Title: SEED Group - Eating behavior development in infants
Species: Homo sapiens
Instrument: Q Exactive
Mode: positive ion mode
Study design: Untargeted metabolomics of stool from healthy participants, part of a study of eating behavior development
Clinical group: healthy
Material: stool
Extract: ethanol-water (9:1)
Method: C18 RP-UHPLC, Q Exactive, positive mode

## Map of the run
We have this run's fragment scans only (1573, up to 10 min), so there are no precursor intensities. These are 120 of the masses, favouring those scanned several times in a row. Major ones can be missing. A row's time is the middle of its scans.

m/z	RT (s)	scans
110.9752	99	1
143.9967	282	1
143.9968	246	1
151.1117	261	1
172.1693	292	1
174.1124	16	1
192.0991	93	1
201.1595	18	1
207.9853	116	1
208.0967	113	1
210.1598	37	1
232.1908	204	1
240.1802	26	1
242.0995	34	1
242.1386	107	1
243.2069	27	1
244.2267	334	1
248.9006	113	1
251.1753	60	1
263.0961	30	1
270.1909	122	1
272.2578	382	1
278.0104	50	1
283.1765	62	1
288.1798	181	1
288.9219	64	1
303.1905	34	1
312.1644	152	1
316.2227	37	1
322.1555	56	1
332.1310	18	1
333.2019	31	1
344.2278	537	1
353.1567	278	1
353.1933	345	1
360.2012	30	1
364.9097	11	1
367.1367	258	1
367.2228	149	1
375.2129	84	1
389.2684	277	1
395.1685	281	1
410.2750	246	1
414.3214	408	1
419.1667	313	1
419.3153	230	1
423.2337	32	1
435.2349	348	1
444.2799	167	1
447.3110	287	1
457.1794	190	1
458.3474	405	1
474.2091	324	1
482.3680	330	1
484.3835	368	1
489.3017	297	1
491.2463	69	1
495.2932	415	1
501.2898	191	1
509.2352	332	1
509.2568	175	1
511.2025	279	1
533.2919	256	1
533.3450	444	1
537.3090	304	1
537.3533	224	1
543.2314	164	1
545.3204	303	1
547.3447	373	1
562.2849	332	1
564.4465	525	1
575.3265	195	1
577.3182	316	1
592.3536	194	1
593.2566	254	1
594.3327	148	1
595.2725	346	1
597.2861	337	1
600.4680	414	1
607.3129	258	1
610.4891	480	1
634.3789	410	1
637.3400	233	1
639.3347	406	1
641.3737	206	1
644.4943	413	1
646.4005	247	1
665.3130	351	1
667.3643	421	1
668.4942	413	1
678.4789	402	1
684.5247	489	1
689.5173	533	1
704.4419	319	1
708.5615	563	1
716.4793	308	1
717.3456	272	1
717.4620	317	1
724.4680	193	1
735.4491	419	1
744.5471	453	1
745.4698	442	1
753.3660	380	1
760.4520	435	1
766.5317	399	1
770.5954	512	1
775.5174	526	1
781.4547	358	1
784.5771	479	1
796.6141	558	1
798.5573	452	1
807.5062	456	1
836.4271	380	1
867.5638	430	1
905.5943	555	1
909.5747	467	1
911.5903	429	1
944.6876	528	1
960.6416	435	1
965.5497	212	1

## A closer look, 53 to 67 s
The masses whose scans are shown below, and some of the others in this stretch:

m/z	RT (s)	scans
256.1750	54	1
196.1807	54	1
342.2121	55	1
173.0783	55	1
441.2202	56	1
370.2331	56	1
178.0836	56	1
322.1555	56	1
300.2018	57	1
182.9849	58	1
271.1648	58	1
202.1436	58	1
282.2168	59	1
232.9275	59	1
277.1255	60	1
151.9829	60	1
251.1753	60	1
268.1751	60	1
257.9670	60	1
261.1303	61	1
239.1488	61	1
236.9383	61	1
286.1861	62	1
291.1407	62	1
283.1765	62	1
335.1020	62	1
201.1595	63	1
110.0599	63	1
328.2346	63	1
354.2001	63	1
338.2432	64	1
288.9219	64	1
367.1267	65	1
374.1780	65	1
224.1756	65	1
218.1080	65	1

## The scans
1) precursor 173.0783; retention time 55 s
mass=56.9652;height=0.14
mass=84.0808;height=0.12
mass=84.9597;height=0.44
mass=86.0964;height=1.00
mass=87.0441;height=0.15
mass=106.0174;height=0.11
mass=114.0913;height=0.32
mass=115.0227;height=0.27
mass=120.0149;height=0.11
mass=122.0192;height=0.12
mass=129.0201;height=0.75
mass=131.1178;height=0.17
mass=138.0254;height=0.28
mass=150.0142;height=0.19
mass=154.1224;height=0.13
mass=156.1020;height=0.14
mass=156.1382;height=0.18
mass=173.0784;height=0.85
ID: Unknown.

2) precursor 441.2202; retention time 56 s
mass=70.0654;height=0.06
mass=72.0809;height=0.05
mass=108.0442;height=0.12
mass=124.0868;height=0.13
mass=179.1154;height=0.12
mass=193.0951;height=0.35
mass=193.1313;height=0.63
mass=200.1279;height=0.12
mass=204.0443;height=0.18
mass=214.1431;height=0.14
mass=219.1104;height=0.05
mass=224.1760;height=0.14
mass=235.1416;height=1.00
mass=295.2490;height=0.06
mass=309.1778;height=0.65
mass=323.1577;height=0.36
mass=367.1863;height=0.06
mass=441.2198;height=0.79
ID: Ion formula probably C19H34N2NaO8+. This ion alone may not settle the call.
Annotated peaks:
- 441.2198: precursor
- 367.1863: C18H27N2O6+
- 323.1577: C14H24N2NaO5+
- 309.1778: C14H26N2NaO4+
- 235.1416: C11H20N2NaO2+
- 219.1104: C10H16N2NaO2+
- 214.1431: C11H20NO3+
- 200.1279: C10H18NO3+
- 193.1313: C9H18N2NaO+
- 193.0951: C8H14N2NaO2+
- 179.1154: C8H16N2NaO+
- 108.0442: C6H6NO+
- 72.0809: C4H10N+
- 70.0654: C4H8N+

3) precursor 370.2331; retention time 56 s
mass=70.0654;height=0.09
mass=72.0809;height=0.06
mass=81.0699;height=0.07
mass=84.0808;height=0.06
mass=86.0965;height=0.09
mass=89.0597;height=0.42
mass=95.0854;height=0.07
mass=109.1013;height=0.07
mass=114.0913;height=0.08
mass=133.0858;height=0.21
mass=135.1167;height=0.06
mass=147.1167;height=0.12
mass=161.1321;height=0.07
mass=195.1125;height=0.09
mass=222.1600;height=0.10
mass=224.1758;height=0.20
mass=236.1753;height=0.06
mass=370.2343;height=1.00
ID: Tentative formulas, best first: C18H32N3O5+ 0.74. The first would be C18H31N3O5 as [M+H]+. If C18H32N3O5+: fragment formulas: 236.1753 C13H22N3O+, 224.1758 C12H22N3O+, 222.1600 C12H20N3O+, 195.1125 C10H15N2O2+, 161.1321 C12H17+, 147.1167 C11H15+, 135.1167 C10H15+, 114.0913 C6H12NO+, 109.1013 C8H13+, 95.0854 C7H11+, 86.0965 C5H12N+, 84.0808 C5H10N+, 81.0699 C6H9+, 72.0809 C4H10N+, 70.0654 C4H8N+. Losses from the precursor: C6H10O4 to 224.1758.

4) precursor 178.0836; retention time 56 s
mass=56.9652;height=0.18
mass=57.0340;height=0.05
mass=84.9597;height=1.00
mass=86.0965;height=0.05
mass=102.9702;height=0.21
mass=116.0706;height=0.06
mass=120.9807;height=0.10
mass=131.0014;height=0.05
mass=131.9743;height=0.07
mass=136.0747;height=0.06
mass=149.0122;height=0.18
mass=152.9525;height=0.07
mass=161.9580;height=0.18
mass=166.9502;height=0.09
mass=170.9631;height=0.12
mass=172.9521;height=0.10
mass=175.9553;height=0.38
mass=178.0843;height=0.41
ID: The ion is C8H13NNaO2+. This ion alone may not settle the call. Much of the strong signal is not assigned to this ion.

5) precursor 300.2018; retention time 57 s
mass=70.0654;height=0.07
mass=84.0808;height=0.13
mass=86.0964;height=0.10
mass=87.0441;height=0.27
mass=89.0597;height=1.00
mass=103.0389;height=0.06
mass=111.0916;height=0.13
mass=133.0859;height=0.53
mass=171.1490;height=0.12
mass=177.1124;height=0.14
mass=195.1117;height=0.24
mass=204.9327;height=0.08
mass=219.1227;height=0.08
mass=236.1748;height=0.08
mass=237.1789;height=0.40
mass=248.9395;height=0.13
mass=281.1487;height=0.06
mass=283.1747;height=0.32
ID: Tentatively Hexaethylene glycol, OCCOCCOCCOCCOCCOCCO (C12H26O7, [M+NH4]+).
Structure candidates for C12H26O7 [M+NH4]+, most likely first:
- Hexaethylene glycol, OCCOCCOCCOCCOCCOCCO, p=0.58
- none of these, p=0.42
Annotated peaks:
- 283.1747: C12H27O7+
- 219.1227: C10H19O5+
- 103.0389: C4H7O3+
- 89.0597: C4H9O2+
- 87.0441: C4H7O2+

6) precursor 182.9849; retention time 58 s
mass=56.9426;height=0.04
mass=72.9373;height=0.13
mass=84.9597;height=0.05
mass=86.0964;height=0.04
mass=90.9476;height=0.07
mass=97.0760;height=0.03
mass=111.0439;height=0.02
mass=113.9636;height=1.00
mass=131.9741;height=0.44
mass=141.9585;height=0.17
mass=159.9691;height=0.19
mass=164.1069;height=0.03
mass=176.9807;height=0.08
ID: Likely inorganic or metal-containing ion.

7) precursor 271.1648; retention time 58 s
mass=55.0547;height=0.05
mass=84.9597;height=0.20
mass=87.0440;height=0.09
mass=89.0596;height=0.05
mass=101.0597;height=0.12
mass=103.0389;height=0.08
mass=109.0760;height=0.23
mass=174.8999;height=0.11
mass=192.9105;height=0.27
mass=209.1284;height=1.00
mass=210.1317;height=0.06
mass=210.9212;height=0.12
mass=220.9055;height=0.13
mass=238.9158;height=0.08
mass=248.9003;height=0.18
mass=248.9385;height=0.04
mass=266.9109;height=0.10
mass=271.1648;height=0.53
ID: Likely formula C13H22N2O4 ([M+H]+, ion C13H23N2O4+). A better scan would help confirm this.
Annotated peaks:
- 271.1648: precursor
- 209.1284: C11H17N2O2+
- 109.0760: C6H9N2+
- 103.0389: C4H7O3+
- 101.0597: C5H9O2+
- 89.0596: C4H9O2+
- 87.0440: C4H7O2+
- 55.0547: C4H7+

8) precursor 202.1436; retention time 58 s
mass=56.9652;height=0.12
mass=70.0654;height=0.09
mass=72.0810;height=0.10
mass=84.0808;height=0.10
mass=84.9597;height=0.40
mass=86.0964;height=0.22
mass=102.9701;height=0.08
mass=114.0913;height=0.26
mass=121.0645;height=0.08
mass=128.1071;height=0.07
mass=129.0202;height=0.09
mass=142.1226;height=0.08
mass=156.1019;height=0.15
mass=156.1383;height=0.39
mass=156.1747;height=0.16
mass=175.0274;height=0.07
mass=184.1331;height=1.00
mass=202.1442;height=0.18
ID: Ion formula probably C10H20NO3+.
Annotated peaks:
- 202.1442: precursor
- 184.1331: C10H18NO2+
- 156.1383: C9H18NO+
- 156.1019: C8H14NO2+
- 142.1226: C8H16NO+
- 128.1071: C7H14NO+
- 121.0645: C8H9O+
- 114.0913: C6H12NO+
- 86.0964: C5H12N+
- 84.0808: C5H10N+
- 72.0810: C4H10N+
- 70.0654: C4H8N+

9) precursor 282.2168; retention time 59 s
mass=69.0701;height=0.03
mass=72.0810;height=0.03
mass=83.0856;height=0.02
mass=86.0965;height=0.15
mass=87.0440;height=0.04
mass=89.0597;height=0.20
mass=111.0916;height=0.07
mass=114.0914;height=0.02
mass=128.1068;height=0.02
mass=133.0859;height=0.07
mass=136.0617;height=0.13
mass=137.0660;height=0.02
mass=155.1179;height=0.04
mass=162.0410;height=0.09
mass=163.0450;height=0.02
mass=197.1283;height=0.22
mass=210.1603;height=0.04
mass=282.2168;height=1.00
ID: Likely formula C15H27N3O2 ([M+H]+, ion C15H28N3O2+). A better scan would help confirm this.
Annotated peaks:
- 282.2168: precursor
- 210.1603: C11H20N3O+
- 197.1283: C10H17N2O2+
- 155.1179: C8H15N2O+
- 128.1068: C7H14NO+
- 114.0914: C6H12NO+
- 111.0916: C6H11N2+
- 87.0440: C4H7O2+
- 86.0965: C5H12N+
- 83.0856: C6H11+
- 72.0810: C4H10N+
- 69.0701: C5H9+

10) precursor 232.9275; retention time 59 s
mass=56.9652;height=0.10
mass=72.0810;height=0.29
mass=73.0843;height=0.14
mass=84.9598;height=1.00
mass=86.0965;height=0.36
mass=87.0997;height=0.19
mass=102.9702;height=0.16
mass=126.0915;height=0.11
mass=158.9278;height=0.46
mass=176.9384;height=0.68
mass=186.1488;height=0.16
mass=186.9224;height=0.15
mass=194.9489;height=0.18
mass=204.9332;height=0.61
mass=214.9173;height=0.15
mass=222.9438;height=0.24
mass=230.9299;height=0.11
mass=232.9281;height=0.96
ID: Likely inorganic or metal-containing ion.

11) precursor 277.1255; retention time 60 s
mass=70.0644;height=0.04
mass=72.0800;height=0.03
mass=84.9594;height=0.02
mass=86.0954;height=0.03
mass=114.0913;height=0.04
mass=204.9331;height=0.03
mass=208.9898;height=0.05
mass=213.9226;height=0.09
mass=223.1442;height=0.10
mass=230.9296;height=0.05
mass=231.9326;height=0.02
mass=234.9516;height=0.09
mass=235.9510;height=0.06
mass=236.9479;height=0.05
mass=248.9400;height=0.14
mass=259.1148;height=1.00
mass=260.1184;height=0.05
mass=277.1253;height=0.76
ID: Ion formula probably C10H22NaO7+. This ion alone may not settle the call.
Annotated peaks:
- 277.1253: precursor
- 259.1148: C10H20NaO6+

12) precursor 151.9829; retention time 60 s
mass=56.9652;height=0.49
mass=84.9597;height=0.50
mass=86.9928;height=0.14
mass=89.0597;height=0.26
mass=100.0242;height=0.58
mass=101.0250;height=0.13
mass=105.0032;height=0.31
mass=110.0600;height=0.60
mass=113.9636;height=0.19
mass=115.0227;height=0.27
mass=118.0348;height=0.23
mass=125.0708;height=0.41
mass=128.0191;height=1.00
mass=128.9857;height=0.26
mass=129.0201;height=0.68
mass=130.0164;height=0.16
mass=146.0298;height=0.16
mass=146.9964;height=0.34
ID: Unassigned.

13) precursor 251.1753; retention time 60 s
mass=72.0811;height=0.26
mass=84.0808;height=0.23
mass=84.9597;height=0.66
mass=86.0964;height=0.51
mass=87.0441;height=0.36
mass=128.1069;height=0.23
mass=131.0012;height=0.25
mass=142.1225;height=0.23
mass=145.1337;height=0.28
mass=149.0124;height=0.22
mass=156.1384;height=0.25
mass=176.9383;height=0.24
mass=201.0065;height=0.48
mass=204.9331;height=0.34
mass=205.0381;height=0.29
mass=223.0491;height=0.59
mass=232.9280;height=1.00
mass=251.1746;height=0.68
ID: By mass alone: 156.1384 C9H18NO+, 145.1337 C7H17N2O+, 142.1225 C8H16NO+, 128.1069 C7H14NO+, 87.0441 C4H7O2+, 86.0964 C5H12N+, 84.0808 C5H10N+, 72.0811 C4H10N+. Often a marker: 86.0964 (leucine or isoleucine immonium), 84.0808 (lysine or pipecolate immonium); isomers are possible.

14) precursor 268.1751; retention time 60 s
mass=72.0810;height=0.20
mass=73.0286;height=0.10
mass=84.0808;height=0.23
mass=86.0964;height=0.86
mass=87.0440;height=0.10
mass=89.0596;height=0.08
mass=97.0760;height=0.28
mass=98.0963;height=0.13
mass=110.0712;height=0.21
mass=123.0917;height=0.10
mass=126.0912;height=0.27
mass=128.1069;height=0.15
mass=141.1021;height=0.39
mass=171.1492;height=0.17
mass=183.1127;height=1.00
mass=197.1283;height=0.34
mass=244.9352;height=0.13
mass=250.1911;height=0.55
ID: Ion formula probably C11H26NO6+. The call may need more than this one scan.

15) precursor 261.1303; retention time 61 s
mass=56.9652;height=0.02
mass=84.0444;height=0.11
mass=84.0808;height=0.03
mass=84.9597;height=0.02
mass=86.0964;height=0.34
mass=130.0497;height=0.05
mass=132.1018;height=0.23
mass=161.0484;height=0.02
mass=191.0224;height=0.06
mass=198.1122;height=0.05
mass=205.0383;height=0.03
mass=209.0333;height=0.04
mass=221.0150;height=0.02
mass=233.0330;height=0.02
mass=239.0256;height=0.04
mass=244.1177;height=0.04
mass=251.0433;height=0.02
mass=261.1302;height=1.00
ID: By mass alone: 132.1018 C6H14NO2+, 86.0964 C5H12N+, 84.0808 C5H10N+, 84.0444 C4H6NO+. Often a marker: 86.0964 (leucine or isoleucine immonium), 84.0444 (glutamate or glutamine fragment); isomers are possible.

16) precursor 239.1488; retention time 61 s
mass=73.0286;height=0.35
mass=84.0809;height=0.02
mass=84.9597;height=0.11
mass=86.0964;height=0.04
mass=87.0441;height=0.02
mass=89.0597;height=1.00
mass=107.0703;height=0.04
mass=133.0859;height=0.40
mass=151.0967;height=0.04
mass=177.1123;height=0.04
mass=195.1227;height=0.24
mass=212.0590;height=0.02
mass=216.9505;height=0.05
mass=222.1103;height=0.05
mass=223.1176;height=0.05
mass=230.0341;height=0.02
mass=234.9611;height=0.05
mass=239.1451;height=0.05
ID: [M+H]+ of C10H22O6, probably pentaethylene glycol, OCCOCCOCCOCCOCCO.
Structure candidates for C10H22O6 [M+H]+, most likely first:
- pentaethylene glycol, OCCOCCOCCOCCOCCO, p=0.86
- none of these, p=0.14
Annotated peaks:
- 223.1176: C9H19O6+
- 195.1227: C8H19O5+
- 151.0967: C6H15O4+ (*OCCOCCOCCO)
- 89.0597: C4H9O2+ (*CCOCCO)
- 73.0286: C3H5O2+

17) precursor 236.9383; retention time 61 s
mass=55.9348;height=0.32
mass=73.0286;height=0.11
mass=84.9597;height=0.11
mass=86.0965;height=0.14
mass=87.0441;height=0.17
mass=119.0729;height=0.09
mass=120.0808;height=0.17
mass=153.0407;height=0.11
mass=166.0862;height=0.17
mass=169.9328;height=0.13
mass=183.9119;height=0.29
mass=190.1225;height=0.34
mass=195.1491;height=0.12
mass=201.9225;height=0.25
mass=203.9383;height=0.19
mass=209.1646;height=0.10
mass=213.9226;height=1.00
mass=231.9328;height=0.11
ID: Likely inorganic or metal-containing ion.

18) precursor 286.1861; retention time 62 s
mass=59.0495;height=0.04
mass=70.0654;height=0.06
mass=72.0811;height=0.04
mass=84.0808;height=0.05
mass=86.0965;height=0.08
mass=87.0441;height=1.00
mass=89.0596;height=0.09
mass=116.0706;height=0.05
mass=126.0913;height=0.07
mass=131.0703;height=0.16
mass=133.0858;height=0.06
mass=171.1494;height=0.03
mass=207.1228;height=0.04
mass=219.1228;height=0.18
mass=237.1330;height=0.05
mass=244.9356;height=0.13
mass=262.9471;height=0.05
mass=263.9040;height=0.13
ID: Ion formula probably C11H28NO7+.
Structure candidates for C11H24O7 [M+NH4]+, most likely first:
- COC(O)COCCOCCOCCOCCO, p=0.47
- none of these, p=0.53
Annotated peaks:
- 237.1330: C10H21O6+
- 219.1228: C10H19O5+
- 131.0703: C6H11O3+
- 89.0596: C4H9O2+
- 87.0441: C4H7O2+

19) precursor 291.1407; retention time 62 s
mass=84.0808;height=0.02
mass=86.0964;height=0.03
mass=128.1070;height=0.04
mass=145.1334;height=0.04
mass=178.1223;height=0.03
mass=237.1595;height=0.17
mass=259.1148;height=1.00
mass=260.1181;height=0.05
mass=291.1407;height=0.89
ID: Likely formula C11H24O7 ([M+Na]+, ion C11H24NaO7+). This ion alone may not settle the call.
Annotated peaks:
- 291.1407: precursor
- 259.1148: C10H20NaO6+

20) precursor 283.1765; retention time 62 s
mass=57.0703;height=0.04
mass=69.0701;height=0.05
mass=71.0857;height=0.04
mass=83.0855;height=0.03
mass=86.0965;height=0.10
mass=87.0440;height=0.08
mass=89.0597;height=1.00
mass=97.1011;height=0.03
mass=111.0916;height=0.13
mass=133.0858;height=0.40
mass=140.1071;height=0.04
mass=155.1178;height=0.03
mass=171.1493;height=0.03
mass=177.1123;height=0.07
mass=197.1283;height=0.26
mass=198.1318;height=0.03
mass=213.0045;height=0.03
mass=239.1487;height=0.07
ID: Tentative formulas, best first: C13H23N4O3+ 0.53. The first would be C13H22N4O3 as [M+H]+. If C13H23N4O3+: fragments: 197.1283 C10H17N2O2+, 111.0916 C6H11N2+, 87.0440 C4H7O2+, 86.0965 C5H12N+, 69.0701 C5H9+.

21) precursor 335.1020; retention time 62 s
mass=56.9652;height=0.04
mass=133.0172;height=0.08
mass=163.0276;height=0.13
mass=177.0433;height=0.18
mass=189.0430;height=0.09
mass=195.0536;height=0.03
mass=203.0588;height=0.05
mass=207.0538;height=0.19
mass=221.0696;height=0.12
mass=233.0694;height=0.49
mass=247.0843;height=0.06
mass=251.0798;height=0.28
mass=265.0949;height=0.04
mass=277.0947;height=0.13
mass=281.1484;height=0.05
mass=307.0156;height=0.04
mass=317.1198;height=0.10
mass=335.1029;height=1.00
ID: Likely metal adduct ion.

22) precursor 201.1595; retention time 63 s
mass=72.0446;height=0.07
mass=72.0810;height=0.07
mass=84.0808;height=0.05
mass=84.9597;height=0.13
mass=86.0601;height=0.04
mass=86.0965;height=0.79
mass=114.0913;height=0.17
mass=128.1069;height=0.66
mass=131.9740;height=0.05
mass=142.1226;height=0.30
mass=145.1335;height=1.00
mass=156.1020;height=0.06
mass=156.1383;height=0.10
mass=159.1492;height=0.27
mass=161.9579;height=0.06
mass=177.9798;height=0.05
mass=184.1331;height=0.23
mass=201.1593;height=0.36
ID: The ion is C10H21N2O2+. Class: Carboxylic acids and derivatives.
Annotated peaks:
- 201.1593: precursor
- 184.1331: C10H18NO2+
- 159.1492: C8H19N2O+
- 156.1383: C9H18NO+
- 156.1020: C8H14NO2+
- 145.1335: C7H17N2O+
- 142.1226: C8H16NO+
- 128.1069: C7H14NO+
- 114.0913: C6H12NO+
- 86.0965: C5H12N+
- 86.0601: C4H8NO+
- 84.0808: C5H10N+
- 72.0810: C4H10N+
- 72.0446: C3H6NO+

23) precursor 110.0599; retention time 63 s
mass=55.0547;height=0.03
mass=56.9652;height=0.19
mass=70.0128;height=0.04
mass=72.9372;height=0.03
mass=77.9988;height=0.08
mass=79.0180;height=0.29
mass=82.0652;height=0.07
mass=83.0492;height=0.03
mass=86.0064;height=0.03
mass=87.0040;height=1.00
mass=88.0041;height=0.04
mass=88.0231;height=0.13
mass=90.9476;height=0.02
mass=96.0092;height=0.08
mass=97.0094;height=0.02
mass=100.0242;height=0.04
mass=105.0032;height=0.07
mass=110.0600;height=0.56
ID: Ion formula probably C6H8NO+. A better scan would help confirm this. Much of the strong signal is not assigned to this ion.

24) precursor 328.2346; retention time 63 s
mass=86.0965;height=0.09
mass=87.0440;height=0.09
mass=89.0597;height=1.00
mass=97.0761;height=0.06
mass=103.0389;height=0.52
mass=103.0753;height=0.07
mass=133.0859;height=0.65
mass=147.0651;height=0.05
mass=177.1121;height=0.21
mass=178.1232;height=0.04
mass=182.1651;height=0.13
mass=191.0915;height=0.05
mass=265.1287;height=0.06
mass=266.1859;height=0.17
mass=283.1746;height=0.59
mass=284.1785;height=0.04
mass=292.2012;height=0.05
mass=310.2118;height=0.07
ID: By mass alone: 103.0753 C5H11O2+, 103.0389 C4H7O3+, 97.0761 C5H9N2+, 89.0597 C4H9O2+, 87.0440 C4H7O2+, 86.0965 C5H12N+. Often a marker: 89.0597 (polyethylene glycol unit); isomers are possible.

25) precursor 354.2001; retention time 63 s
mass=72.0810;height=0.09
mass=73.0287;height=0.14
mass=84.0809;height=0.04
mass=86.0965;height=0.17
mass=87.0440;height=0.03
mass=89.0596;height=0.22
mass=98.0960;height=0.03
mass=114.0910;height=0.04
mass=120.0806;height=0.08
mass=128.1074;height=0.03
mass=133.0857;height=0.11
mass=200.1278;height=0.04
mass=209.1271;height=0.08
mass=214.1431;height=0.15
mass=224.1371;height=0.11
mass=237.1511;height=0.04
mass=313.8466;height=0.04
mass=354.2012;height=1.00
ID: By mass alone: 128.1074 C7H14NO+, 120.0806 C8H10N+, 114.0910 C6H12NO+, 98.0960 C6H12N+, 89.0596 C4H9O2+, 87.0440 C4H7O2+, 86.0965 C5H12N+, 84.0809 C5H10N+, 73.0287 C3H5O2+, 72.0810 C4H10N+. Often a marker: 120.0806 (phenylalanine immonium), 89.0596 (polyethylene glycol unit), 86.0965 (leucine or isoleucine immonium); isomers are possible.

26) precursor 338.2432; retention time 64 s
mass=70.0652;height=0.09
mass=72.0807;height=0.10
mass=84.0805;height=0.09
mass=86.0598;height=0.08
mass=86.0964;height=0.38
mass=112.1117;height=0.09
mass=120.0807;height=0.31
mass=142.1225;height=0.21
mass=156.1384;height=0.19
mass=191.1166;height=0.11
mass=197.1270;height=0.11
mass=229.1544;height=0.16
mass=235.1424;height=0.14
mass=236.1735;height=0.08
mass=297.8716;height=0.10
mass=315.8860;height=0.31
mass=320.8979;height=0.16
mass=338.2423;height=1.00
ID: By mass alone: 156.1384 C9H18NO+, 142.1225 C8H16NO+, 120.0807 C8H10N+, 112.1117 C7H14N+, 86.0964 C5H12N+, 86.0598 C4H8NO+, 84.0805 C5H10N+, 72.0807 C4H10N+, 70.0652 C4H8N+. Often a marker: 120.0807 (phenylalanine immonium), 86.0964 (leucine or isoleucine immonium), 84.0805 (lysine or pipecolate immonium); isomers are possible.

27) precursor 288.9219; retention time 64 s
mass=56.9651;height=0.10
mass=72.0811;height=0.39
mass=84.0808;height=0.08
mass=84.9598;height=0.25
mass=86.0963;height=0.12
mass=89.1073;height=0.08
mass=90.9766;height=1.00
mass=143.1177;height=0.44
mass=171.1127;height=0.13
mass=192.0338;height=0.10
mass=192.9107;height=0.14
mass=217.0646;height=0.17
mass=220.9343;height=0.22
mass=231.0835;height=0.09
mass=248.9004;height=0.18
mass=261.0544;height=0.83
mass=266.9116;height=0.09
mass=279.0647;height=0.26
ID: Likely inorganic or metal-containing ion. A better scan would help confirm this.

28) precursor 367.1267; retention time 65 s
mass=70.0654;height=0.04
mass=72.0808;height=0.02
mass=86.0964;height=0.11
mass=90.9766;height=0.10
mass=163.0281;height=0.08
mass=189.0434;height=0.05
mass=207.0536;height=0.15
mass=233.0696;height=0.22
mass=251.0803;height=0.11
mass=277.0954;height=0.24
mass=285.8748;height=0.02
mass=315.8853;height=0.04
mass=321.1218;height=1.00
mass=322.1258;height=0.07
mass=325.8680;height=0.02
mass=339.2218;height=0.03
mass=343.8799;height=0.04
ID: Tentatively Tyr-Tyr, NC(Cc1ccc(O)cc1)C(=O)NC(Cc1ccc(O)cc1)C(=O)O or a related isomer (C18H20N2O5, [M+Na]+). This ion alone may not settle the call.
Annotated peaks:
- 321.1218: C17H18N2NaO3+
- 277.0954: C15H14N2NaO2+
- 207.0536: C11H8N2NaO+
- 86.0964: C5H12N+

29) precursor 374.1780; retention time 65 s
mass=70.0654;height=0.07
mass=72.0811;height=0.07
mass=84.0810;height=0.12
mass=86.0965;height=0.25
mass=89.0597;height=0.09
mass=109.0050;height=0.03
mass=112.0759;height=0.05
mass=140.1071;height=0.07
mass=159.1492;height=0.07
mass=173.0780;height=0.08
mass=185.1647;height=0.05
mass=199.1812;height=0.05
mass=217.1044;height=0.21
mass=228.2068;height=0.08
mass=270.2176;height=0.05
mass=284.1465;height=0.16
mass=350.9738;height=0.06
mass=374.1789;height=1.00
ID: Tentative formulas, best first: C15H29NNaO8+ 0.14. By mass alone: 159.1492 C8H19N2O+, 140.1071 C8H14NO+, 112.0759 C6H10NO+, 89.0597 C4H9O2+, 86.0965 C5H12N+, 84.0810 C5H10N+, 72.0811 C4H10N+, 70.0654 C4H8N+. Often a marker: 89.0597 (polyethylene glycol unit), 86.0965 (leucine or isoleucine immonium), 84.0810 (lysine or pipecolate immonium); isomers are possible.

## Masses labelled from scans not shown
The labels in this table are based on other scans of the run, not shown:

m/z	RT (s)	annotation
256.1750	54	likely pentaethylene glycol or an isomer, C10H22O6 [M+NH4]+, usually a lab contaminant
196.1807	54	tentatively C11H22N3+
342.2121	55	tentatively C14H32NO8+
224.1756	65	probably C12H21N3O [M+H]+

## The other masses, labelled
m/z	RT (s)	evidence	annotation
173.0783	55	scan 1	unknown
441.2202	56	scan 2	tentatively C19H34N2NaO8+
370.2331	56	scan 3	unknown
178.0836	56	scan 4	probably C8H13NNaO2+ (the spectrum may be mixed)
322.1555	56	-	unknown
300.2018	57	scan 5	tentatively Hexaethylene glycol, C12H26O7 [M+NH4]+, usually a lab contaminant
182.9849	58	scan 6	probably an inorganic or metal-containing ion
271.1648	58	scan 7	probably C13H22N2O4 [M+H]+
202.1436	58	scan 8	tentatively C10H20NO3+
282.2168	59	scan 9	probably C15H27N3O2 [M+H]+
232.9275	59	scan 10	probably an inorganic or metal-containing ion
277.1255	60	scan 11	tentatively C10H22NaO7+
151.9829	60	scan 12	unknown
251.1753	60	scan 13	unknown
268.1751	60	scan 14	tentatively C11H26NO6+
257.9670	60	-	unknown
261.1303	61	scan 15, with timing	probably [M+Na]+ of the molecule that gives 239.1488 (likely pentaethylene glycol), usually a lab contaminant
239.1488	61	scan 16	likely pentaethylene glycol, C10H22O6 [M+H]+, usually a lab contaminant
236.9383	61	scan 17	probably an inorganic or metal-containing ion
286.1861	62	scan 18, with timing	probably [M+NH4]+ of the molecule that gives 291.1407 (C11H24O7)
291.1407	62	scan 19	probably C11H24O7 [M+Na]+
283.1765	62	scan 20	unknown
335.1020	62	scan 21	probably a metal adduct ion
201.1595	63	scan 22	C10H21N2O2+
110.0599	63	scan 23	tentatively C6H8NO+ (the spectrum may be mixed)
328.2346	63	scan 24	unknown
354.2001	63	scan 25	unknown
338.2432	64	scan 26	unknown
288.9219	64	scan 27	probably an inorganic or metal-containing ion
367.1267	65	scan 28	tentatively Tyr-Tyr or an isomer, C18H20N2O5 [M+Na]+
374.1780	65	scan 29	unknown
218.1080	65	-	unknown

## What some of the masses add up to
- At 61 s, 2 masses probably come from one molecule, likely pentaethylene glycol (C10H22O6), usually a lab contaminant: 239.1488 [M+H]+ and 261.1303 [M+Na]+.
- At 62 s, 2 masses probably come from one molecule, C11H24O7: 291.1407 [M+Na]+ and 286.1861 [M+NH4]+.